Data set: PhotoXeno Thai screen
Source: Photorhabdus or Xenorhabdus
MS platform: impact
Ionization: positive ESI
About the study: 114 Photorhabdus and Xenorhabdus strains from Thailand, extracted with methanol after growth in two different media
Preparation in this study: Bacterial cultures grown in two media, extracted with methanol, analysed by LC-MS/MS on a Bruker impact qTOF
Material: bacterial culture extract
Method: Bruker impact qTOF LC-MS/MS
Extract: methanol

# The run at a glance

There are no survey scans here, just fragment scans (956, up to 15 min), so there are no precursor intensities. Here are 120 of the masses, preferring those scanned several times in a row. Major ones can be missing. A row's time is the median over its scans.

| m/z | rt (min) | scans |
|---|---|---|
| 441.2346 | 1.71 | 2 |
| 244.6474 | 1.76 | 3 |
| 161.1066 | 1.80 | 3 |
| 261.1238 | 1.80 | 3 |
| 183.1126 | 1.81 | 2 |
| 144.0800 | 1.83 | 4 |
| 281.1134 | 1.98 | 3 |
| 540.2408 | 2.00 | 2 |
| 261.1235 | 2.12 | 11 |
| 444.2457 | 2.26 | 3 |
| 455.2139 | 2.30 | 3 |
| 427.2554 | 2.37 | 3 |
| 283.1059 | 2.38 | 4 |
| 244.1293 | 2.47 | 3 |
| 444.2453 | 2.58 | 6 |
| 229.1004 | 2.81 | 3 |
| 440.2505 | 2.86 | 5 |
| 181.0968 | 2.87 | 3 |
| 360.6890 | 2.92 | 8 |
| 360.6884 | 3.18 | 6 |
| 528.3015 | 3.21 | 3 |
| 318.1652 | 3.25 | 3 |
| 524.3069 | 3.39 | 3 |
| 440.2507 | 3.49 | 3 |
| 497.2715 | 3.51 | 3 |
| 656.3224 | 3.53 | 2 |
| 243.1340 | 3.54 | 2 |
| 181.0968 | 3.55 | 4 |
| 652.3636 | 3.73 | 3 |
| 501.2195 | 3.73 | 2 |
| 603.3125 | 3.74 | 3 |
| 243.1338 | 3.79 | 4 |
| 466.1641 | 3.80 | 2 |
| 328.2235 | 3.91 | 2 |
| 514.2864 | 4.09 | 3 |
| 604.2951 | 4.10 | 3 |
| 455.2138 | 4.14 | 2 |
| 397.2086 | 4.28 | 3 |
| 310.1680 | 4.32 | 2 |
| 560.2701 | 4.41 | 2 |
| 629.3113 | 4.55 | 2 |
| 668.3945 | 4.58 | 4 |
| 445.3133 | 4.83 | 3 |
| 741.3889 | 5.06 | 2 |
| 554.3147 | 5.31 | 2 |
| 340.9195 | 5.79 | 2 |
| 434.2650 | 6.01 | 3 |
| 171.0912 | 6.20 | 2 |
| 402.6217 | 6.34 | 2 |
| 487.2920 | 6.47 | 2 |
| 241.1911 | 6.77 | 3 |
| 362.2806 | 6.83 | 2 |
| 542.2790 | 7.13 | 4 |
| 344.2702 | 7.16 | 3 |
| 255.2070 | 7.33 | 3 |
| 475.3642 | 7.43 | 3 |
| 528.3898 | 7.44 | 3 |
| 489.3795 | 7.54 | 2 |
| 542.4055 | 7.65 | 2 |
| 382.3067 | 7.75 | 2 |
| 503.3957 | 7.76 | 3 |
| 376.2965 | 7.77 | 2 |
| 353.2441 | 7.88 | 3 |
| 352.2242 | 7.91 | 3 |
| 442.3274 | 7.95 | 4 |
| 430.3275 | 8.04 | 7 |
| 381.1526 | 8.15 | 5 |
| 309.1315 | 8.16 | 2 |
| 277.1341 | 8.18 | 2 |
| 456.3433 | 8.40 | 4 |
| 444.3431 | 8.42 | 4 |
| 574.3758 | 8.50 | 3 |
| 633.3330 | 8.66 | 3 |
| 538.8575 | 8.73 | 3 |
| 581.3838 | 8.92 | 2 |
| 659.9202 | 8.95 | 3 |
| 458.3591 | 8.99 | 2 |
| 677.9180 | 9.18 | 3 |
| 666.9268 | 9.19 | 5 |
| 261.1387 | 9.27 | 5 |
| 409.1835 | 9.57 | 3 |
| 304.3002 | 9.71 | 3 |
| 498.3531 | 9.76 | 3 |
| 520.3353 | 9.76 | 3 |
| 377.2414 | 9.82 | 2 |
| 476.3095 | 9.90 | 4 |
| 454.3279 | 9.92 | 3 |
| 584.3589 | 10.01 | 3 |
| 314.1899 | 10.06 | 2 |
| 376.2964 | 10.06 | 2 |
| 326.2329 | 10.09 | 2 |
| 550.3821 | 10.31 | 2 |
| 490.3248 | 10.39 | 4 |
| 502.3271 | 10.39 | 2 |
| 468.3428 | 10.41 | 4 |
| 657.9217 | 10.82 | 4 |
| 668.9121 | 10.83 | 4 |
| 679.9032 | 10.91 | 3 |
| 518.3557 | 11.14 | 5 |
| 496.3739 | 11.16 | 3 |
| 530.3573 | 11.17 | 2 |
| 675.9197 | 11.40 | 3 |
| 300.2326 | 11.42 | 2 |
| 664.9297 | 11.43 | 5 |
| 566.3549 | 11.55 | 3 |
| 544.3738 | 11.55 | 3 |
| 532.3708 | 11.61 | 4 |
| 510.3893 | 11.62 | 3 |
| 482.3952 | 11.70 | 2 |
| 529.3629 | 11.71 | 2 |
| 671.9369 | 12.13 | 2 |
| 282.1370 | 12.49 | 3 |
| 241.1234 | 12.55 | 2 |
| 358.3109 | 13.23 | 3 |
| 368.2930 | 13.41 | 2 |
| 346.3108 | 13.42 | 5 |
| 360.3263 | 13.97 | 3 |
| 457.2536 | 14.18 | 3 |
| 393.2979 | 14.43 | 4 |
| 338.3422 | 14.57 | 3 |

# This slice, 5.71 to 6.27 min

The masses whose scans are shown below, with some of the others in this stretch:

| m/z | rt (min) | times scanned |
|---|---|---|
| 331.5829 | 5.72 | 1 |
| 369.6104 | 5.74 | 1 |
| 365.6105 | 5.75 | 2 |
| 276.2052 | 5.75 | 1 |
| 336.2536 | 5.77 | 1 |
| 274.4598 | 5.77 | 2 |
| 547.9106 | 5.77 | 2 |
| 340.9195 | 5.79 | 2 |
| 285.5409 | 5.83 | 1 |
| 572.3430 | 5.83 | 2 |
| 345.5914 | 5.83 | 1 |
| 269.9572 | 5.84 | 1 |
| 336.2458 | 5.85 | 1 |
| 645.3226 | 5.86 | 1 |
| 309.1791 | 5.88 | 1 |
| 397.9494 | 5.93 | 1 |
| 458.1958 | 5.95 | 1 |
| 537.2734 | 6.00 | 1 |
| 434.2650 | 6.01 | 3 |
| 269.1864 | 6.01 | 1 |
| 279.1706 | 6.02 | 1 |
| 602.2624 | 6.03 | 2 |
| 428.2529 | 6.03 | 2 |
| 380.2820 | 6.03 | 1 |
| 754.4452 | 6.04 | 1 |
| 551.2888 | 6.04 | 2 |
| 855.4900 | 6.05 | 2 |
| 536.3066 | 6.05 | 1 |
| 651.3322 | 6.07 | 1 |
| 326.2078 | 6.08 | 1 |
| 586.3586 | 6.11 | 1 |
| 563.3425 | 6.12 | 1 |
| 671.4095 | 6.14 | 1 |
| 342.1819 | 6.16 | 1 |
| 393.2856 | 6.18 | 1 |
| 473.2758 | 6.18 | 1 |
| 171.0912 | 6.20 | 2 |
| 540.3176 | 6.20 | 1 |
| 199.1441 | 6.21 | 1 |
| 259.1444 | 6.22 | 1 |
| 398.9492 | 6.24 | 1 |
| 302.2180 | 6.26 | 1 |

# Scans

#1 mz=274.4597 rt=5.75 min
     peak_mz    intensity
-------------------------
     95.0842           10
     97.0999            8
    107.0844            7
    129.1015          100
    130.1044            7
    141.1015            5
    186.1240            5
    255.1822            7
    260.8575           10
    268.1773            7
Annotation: Unknown.

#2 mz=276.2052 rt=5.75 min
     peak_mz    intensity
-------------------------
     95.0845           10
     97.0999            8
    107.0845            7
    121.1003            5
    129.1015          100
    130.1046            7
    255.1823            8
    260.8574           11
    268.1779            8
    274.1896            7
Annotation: Low-mass fragments fit 121.1003 C9H13+, 107.0845 C8H11+, 97.0999 C7H13+, 95.0845 C7H11+. Candidate ion formulas, none certain: C16H26N3O+, score 0.10.

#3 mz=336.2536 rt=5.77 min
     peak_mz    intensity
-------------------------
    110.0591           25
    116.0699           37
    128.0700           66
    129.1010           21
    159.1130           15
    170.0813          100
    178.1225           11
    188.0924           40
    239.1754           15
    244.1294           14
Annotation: Ion formula probably C20H34NO3+. A better scan would help confirm this. (p = 0.80).
Chance of each structure for C20H33NO3 [M+H]+:
- 0.19 Oxeladin, CCN(CC)CCOCCOC(=O)C(CC)(CC)c1ccccc1
- 0.81 other
Peaks:
- 110.0591 C6H8NO+
- 116.0699 C5H10NO2+
- 128.0700 C6H10NO2+
- 170.0813 C8H12NO3+
- 178.1225 C11H16NO+

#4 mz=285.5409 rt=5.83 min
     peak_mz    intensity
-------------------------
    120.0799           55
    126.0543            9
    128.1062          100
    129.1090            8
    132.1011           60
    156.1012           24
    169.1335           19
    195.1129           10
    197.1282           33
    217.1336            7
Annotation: Unassigned.

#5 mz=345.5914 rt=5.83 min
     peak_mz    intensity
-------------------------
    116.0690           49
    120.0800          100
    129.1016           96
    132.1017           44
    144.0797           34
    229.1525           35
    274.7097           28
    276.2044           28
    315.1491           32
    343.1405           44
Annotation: Low-mass fragments fit 144.0797 C10H10N+, 132.1017 C6H14NO2+, 120.0800 C8H10N+, 116.0690 C5H10NO2+. Often a marker: 120.0800 (phenylalanine immonium); isomers are possible.

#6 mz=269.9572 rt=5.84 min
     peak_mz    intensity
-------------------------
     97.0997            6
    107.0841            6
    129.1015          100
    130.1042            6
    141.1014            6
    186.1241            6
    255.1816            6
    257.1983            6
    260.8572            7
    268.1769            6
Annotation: No confident match or formula.

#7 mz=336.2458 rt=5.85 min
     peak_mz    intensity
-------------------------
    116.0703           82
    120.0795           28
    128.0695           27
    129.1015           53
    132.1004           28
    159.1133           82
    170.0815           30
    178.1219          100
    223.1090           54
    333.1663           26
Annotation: Low-mass fragments fit 120.0795 C8H10N+, 116.0703 C5H10NO2+. Often a marker: 120.0795 (phenylalanine immonium); isomers are possible.

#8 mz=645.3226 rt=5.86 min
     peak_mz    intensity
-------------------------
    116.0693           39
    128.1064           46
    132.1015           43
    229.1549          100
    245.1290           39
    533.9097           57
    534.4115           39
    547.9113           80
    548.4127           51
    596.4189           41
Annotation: Low-mass fragments fit 132.1015 C6H14NO2+, 116.0693 C5H10NO2+.

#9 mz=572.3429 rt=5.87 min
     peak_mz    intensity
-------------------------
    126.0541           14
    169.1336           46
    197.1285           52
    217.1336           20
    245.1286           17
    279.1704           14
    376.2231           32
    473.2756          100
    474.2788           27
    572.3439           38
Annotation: [M+H]+ of C30H45N5O6; a weak lead is CC(C)CC(NC(=O)C(Cc1ccccc1)NC(=O)C1CCCN1C(=O)C1CCCN1C(=O)C(N)C(C)C)C(=O)O or something close to it. (p = 0.55). Class: Polypeptides.
Peaks:
- 126.0541 C6H8NO2+
- 169.1336 C9H17N2O+
- 197.1285 C10H17N2O2+
- 217.1336 C13H17N2O+
- 572.3439 precursor

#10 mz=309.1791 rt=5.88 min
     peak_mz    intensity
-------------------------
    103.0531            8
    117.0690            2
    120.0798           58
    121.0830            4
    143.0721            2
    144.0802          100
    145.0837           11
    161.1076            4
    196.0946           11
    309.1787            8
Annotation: Ion formula probably C16H25N2O4+. A better scan would help confirm this. (p = 0.70).
Peaks:
- 103.0531 C8H7+
- 120.0798 C8H10N+
- 144.0802 C10H10N+
- 196.0946 C10H14NO3+
- 309.1787 precursor

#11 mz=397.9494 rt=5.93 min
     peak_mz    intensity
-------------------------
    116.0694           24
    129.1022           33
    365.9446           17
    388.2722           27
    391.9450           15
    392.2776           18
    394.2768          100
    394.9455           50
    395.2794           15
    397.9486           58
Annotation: Low-mass fragments fit 116.0694 C5H10NO2+.

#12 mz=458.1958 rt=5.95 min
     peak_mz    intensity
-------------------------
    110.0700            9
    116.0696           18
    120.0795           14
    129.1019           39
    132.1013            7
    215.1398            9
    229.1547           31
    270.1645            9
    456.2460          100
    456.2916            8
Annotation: Low-mass fragments fit 120.0795 C8H10N+, 116.0696 C5H10NO2+, 110.0700 C5H8N3+.

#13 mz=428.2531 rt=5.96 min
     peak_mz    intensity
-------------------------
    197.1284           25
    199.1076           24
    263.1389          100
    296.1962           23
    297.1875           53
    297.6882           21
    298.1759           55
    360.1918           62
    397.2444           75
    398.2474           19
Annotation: No annotation.

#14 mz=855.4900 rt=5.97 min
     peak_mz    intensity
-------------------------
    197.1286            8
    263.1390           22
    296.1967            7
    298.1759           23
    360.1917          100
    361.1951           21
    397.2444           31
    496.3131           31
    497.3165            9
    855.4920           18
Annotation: [M+H]+ of C43H66N8O10; a weak lead is CC(C)C(NC(=O)C(NC(=O)C1CCCN1C(=O)C(N)C(C)O)C(C)C)C(=O)NC(C(=O)N1CCCC1C(=O)N1CCCC1C(=O)NC(Cc1ccccc1)C(=O)O)C(C)C or something close to it. (p = 0.62).
Peaks:
- 263.1390 C14H19N2O3+
- 855.4920 precursor

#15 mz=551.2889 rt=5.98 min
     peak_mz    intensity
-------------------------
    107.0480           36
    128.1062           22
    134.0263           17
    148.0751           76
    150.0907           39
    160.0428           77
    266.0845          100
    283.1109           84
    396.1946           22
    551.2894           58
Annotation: Candidate ion formulas, none certain: C27H43N4O6S+, score 0.14.

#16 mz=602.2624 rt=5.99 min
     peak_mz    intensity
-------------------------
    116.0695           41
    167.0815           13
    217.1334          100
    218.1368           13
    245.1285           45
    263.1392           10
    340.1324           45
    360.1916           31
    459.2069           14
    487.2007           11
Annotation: C29H40N5O7S+; most likely C29H39N5O7S as [M+H]+. No structure assigned. (p = 0.98).
Chance of each structure for C29H39N5O7S [M+H]+:
- 0.22 CSCCC(NC(=O)C1CCC(=O)N1)C(=O)N1CCCC1C(=O)NC(Cc1ccccc1)C(=O)N1CCCC1C(=O)O (in silico)
- 0.78 other
Peaks:
- 116.0695 C5H10NO2+
- 167.0815 C8H11N2O2+
- 217.1334 C13H17N2O+

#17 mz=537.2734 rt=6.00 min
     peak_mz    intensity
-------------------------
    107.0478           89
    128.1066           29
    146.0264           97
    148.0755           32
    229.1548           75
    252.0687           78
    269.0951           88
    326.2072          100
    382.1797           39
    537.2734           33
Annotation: Low-mass fragments fit 128.1066 C7H14NO+.

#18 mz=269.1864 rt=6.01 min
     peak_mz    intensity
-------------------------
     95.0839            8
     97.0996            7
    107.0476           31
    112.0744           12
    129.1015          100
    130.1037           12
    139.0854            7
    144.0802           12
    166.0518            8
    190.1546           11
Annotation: C14H25N2O3+; most likely C14H24N2O3 as [M+H]+. No structure assigned. (p = 0.78).
Peaks:
- 95.0839 C7H11+
- 97.0996 C7H13+
- 107.0476 C7H7O+
- 112.0744 C6H10NO+
- 139.0854 C7H11N2O+
- 144.0802 C10H10N+

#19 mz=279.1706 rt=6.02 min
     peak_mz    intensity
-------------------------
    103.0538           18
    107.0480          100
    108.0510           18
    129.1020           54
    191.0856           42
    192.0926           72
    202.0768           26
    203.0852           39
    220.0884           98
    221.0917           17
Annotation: Low-mass fragments fit 103.0538 C8H7+.

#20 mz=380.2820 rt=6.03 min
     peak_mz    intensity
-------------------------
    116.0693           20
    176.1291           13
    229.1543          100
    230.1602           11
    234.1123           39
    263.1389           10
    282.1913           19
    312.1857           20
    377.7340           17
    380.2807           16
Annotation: Low-mass fragments fit 116.0693 C5H10NO2+.

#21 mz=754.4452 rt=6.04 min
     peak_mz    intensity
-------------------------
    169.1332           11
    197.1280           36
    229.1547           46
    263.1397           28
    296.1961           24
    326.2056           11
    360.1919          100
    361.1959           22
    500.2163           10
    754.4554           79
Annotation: C39H60N7O8+; most likely C39H59N7O8 as [M+H]+. No structure assigned. A better scan would help confirm this. (p = 0.80).
Peaks:
- 169.1332 C9H17N2O+
- 197.1280 C10H17N2O2+
- 229.1547 C11H21N2O3+
- 296.1961 C15H26N3O3+

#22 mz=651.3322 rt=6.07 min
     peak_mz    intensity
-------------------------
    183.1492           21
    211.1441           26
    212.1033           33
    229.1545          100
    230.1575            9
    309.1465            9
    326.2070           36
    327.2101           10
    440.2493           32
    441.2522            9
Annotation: Ion formula probably C30H47N6O10+. A better scan would help confirm this. (p = 0.69).
Peaks:
- 183.1492 C10H19N2O+
- 211.1441 C11H19N2O2+
- 229.1545 C11H21N2O3+
- 309.1465 C20H21O3+

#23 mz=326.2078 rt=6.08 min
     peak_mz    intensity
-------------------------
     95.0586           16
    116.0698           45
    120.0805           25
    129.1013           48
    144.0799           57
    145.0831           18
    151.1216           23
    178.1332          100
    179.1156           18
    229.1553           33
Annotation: C16H28N3O4+; most likely C16H27N3O4 as [M+H]+. No structure assigned. A better scan would help confirm this. (p = 0.72).
Peaks:
- 95.0586 C5H7N2+
- 116.0698 C5H10NO2+
- 120.0805 C8H10N+
- 144.0799 C10H10N+
- 151.1216 C9H15N2+
- 178.1332 C10H16N3+
- 179.1156 C10H15N2O+
- 229.1553 C14H19N3+•

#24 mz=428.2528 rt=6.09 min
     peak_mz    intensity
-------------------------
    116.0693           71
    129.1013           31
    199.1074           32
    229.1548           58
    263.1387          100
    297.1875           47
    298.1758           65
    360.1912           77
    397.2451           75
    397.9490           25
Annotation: Low-mass fragments fit 116.0693 C5H10NO2+.

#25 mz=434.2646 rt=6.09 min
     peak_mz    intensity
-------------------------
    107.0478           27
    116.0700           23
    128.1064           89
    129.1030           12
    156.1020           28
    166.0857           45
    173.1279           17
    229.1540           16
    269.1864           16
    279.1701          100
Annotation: C23H36N3O5+; most likely C23H35N3O5 as [M+H]+. No structure assigned. (p = 0.98).
Chance of each structure for C23H35N3O5 [M+H]+:
- 0.13 CC(=O)NC(CC(C)C)C(=O)NC(CC(C)C)C(=O)NC(C=O)Cc1ccc(O)cc1 (in silico)
- 0.87 other
Peaks:
- 107.0478 C7H7O+
- 116.0700 C5H10NO2+
- 128.1064 C7H14NO+
- 156.1020 C8H14NO2+
- 166.0857 C9H12NO2+
- 173.1279 C8H17N2O2+
- 229.1540 C11H21N2O3+
- 279.1701 C15H23N2O3+

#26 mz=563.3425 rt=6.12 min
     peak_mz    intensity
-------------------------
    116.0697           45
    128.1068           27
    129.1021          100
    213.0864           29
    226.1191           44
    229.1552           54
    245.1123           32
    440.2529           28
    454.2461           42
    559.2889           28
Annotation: Low-mass fragments fit 128.1068 C7H14NO+, 116.0697 C5H10NO2+.

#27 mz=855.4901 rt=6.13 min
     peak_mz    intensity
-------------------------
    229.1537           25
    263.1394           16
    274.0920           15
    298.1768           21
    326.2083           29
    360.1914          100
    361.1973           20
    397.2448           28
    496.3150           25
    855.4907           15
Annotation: Ion formula probably C43H67N8O10+. A better scan would help confirm this. (p = 0.54).
Chance of each structure for C43H66N8O10 [M+H]+:
- 0.28 CC(C)C(NC(=O)C(NC(=O)C1CCCN1C(=O)C(N)C(C)O)C(C)C)C(=O)NC(C(=O)N1CCCC1C(=O)N1CCCC1C(=O)NC(Cc1ccccc1)C(=O)O)C(C)C
- 0.72 other
Peaks:
- 229.1537 C11H21N2O3+
- 855.4907 precursor

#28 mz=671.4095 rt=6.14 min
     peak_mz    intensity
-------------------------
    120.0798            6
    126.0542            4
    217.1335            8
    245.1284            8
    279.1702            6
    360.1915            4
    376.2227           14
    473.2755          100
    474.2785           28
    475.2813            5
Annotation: [M+H]+ of C35H54N6O7; a weak lead is CC(C)CC(NC(=O)C(Cc1ccccc1)NC(=O)C1CCCN1C(=O)C1CCCN1C(=O)C(NC(=O)C(N)C(C)C)C(C)C)C(=O)O or something close to it. (p = 0.58).
Peaks:
- 120.0798 C8H10N+
- 126.0542 C6H8NO2+
- 217.1335 C13H17N2O+
- 245.1284 C14H17N2O2+
- 279.1702 C15H23N2O3+
- 473.2755 C25H37N4O5+

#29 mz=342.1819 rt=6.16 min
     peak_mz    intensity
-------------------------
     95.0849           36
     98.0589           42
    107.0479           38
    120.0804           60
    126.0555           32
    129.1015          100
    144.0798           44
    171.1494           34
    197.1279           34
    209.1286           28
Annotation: Low-mass fragments fit 144.0798 C10H10N+, 120.0804 C8H10N+, 95.0849 C7H11+. Often a marker: 120.0804 (phenylalanine immonium); isomers are possible. Candidate ion formulas, none certain: C19H24N3O3+, score 0.25.

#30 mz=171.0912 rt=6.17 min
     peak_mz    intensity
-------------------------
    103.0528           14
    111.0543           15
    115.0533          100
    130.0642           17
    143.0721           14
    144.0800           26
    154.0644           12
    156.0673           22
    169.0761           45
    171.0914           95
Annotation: Ion formula probably C11H11N2+. This spectrum alone may not be enough to confirm it. (p = 0.78).
Peaks:
- 103.0528 C8H7+
- 115.0533 C9H7+
- 130.0642 C9H8N+
- 143.0721 C10H9N+•
- 144.0800 C10H10N+
- 154.0644 C11H8N+
- 156.0673 C10H8N2+•
- 171.0914 precursor

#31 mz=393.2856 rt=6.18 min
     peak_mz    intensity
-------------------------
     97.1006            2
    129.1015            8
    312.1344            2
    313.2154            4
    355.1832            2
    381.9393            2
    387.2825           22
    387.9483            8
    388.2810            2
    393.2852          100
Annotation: Low-mass fragments fit 97.1006 C7H13+.

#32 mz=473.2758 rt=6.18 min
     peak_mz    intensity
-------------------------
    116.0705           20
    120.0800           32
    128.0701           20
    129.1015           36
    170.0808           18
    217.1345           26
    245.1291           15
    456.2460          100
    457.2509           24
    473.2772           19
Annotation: Ion formula probably C25H37N4O5+. (p = 0.53).
Peaks:
- 116.0705 C5H10NO2+
- 120.0800 C8H10N+
- 128.0701 C6H10NO2+
- 170.0808 C8H12NO3+
- 245.1291 C19H17+
- 456.2460 C25H34N3O5+
- 473.2772 precursor

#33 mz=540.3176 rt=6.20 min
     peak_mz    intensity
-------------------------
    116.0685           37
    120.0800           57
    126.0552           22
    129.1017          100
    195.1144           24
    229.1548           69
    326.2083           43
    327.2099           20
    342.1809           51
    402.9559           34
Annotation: Ion formula probably C29H42N5O5+. (p = 0.65).
Peaks:
- 120.0800 C8H10N+
- 126.0552 C6H8NO2+
- 195.1144 C15H15+
- 229.1548 C11H21N2O3+
- 326.2083 C21H28NO2+

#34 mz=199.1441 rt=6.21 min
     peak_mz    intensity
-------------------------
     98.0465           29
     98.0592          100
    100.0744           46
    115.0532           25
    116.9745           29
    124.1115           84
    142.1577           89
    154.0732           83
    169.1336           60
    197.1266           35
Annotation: Ion formula probably C10H19N2O2+.

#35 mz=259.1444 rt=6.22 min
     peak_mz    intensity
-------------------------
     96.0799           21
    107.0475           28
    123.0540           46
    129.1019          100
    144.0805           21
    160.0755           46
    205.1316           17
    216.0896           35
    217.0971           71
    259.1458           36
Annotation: Likely lumizinone A, CC(C)Cc1ncc(Cc2ccc(O)cc2)[nH]c1=O (C15H18N2O2, [M+H]+). (p = 0.82).
Chance of each structure for C15H18N2O2 [M+H]+:
- 0.82 lumizinone A, CC(C)Cc1ncc(Cc2ccc(O)cc2)[nH]c1=O
- 0.18 other
Peaks:
- 96.0799 C6H10N+
- 107.0475 C7H7O+ hydroxybenzyl
- 123.0540 C6H7N2O+
- 144.0805 C10H10N+
- 160.0755 C10H10NO+
- 205.1316 C12H17N2O+
- 217.0971 C12H13N2O2+

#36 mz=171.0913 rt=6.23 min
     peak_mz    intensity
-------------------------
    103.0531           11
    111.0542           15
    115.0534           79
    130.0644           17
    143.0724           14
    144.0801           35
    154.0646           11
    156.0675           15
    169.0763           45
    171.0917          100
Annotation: Ion formula probably C11H11N2+. This spectrum alone may not be enough to confirm it. (p = 0.80).
Peaks:
- 103.0531 C8H7+
- 115.0534 C9H7+
- 130.0644 C9H8N+
- 143.0724 C10H9N+•
- 144.0801 C10H10N+
- 154.0646 C11H8N+
- 156.0675 C10H8N2+•
- 171.0917 precursor

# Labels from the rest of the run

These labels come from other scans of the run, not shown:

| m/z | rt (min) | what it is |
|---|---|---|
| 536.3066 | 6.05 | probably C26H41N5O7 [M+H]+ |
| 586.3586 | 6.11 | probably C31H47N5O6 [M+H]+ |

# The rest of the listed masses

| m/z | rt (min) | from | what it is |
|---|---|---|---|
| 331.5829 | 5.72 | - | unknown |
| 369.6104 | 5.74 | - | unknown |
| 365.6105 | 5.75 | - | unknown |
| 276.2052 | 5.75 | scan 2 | unknown |
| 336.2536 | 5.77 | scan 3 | tentatively C20H34NO3+ |
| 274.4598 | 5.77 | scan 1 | unknown |
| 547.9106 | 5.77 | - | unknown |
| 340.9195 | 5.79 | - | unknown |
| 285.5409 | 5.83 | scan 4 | unknown |
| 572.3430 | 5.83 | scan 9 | tentatively CC(C)CC(NC(=O)C(Cc1ccccc1)NC(=O)C1CCCN1C(=O)C1CCCN1C(=O)C(N)C(C)C)C(=O)O or an isomer, C30H45N5O6 [M+H]+ |
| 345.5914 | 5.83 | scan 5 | unknown |
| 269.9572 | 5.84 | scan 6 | unknown |
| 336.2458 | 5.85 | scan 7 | unknown |
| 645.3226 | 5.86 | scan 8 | unknown |
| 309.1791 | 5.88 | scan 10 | tentatively C16H25N2O4+ |
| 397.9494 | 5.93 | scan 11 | unknown |
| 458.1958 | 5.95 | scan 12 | unknown |
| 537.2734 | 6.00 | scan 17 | unknown |
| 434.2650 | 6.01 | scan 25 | probably C23H35N3O5 [M+H]+ |
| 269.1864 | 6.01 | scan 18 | probably C14H24N2O3 [M+H]+ |
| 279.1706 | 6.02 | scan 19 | unknown |
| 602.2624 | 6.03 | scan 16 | probably C29H39N5O7S [M+H]+ |
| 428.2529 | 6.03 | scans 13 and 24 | unknown |
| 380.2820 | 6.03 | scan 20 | unknown |
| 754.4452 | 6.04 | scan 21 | probably C39H59N7O8 [M+H]+ |
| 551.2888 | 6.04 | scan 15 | unknown |
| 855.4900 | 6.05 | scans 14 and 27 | tentatively CC(C)C(NC(=O)C(NC(=O)C1CCCN1C(=O)C(N)C(C)O)C(C)C)C(=O)NC(C(=O)N1CCCC1C(=O)N1CCCC1C(=O)NC(Cc1ccccc1)C(=O)O)C(C)C or an isomer, C43H66N8O10 [M+H]+ |
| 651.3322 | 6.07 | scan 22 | tentatively C30H47N6O10+ |
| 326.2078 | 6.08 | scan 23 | probably C16H27N3O4 [M+H]+ |
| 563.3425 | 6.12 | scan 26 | unknown |
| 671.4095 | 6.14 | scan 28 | tentatively CC(C)CC(NC(=O)C(Cc1ccccc1)NC(=O)C1CCCN1C(=O)C1CCCN1C(=O)C(NC(=O)C(N)C(C)C)C(C)C)C(=O)O or an isomer, C35H54N6O7 [M+H]+ |
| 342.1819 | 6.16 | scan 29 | unknown |
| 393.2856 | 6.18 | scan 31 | unknown |
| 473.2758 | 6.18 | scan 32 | tentatively C25H37N4O5+ |
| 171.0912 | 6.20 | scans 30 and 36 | tentatively C11H11N2+ |
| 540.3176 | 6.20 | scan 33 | tentatively C29H42N5O5+ |
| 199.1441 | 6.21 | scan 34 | tentatively C10H19N2O2+ |
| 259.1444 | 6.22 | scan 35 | likely lumizinone A, C15H18N2O2 [M+H]+ |
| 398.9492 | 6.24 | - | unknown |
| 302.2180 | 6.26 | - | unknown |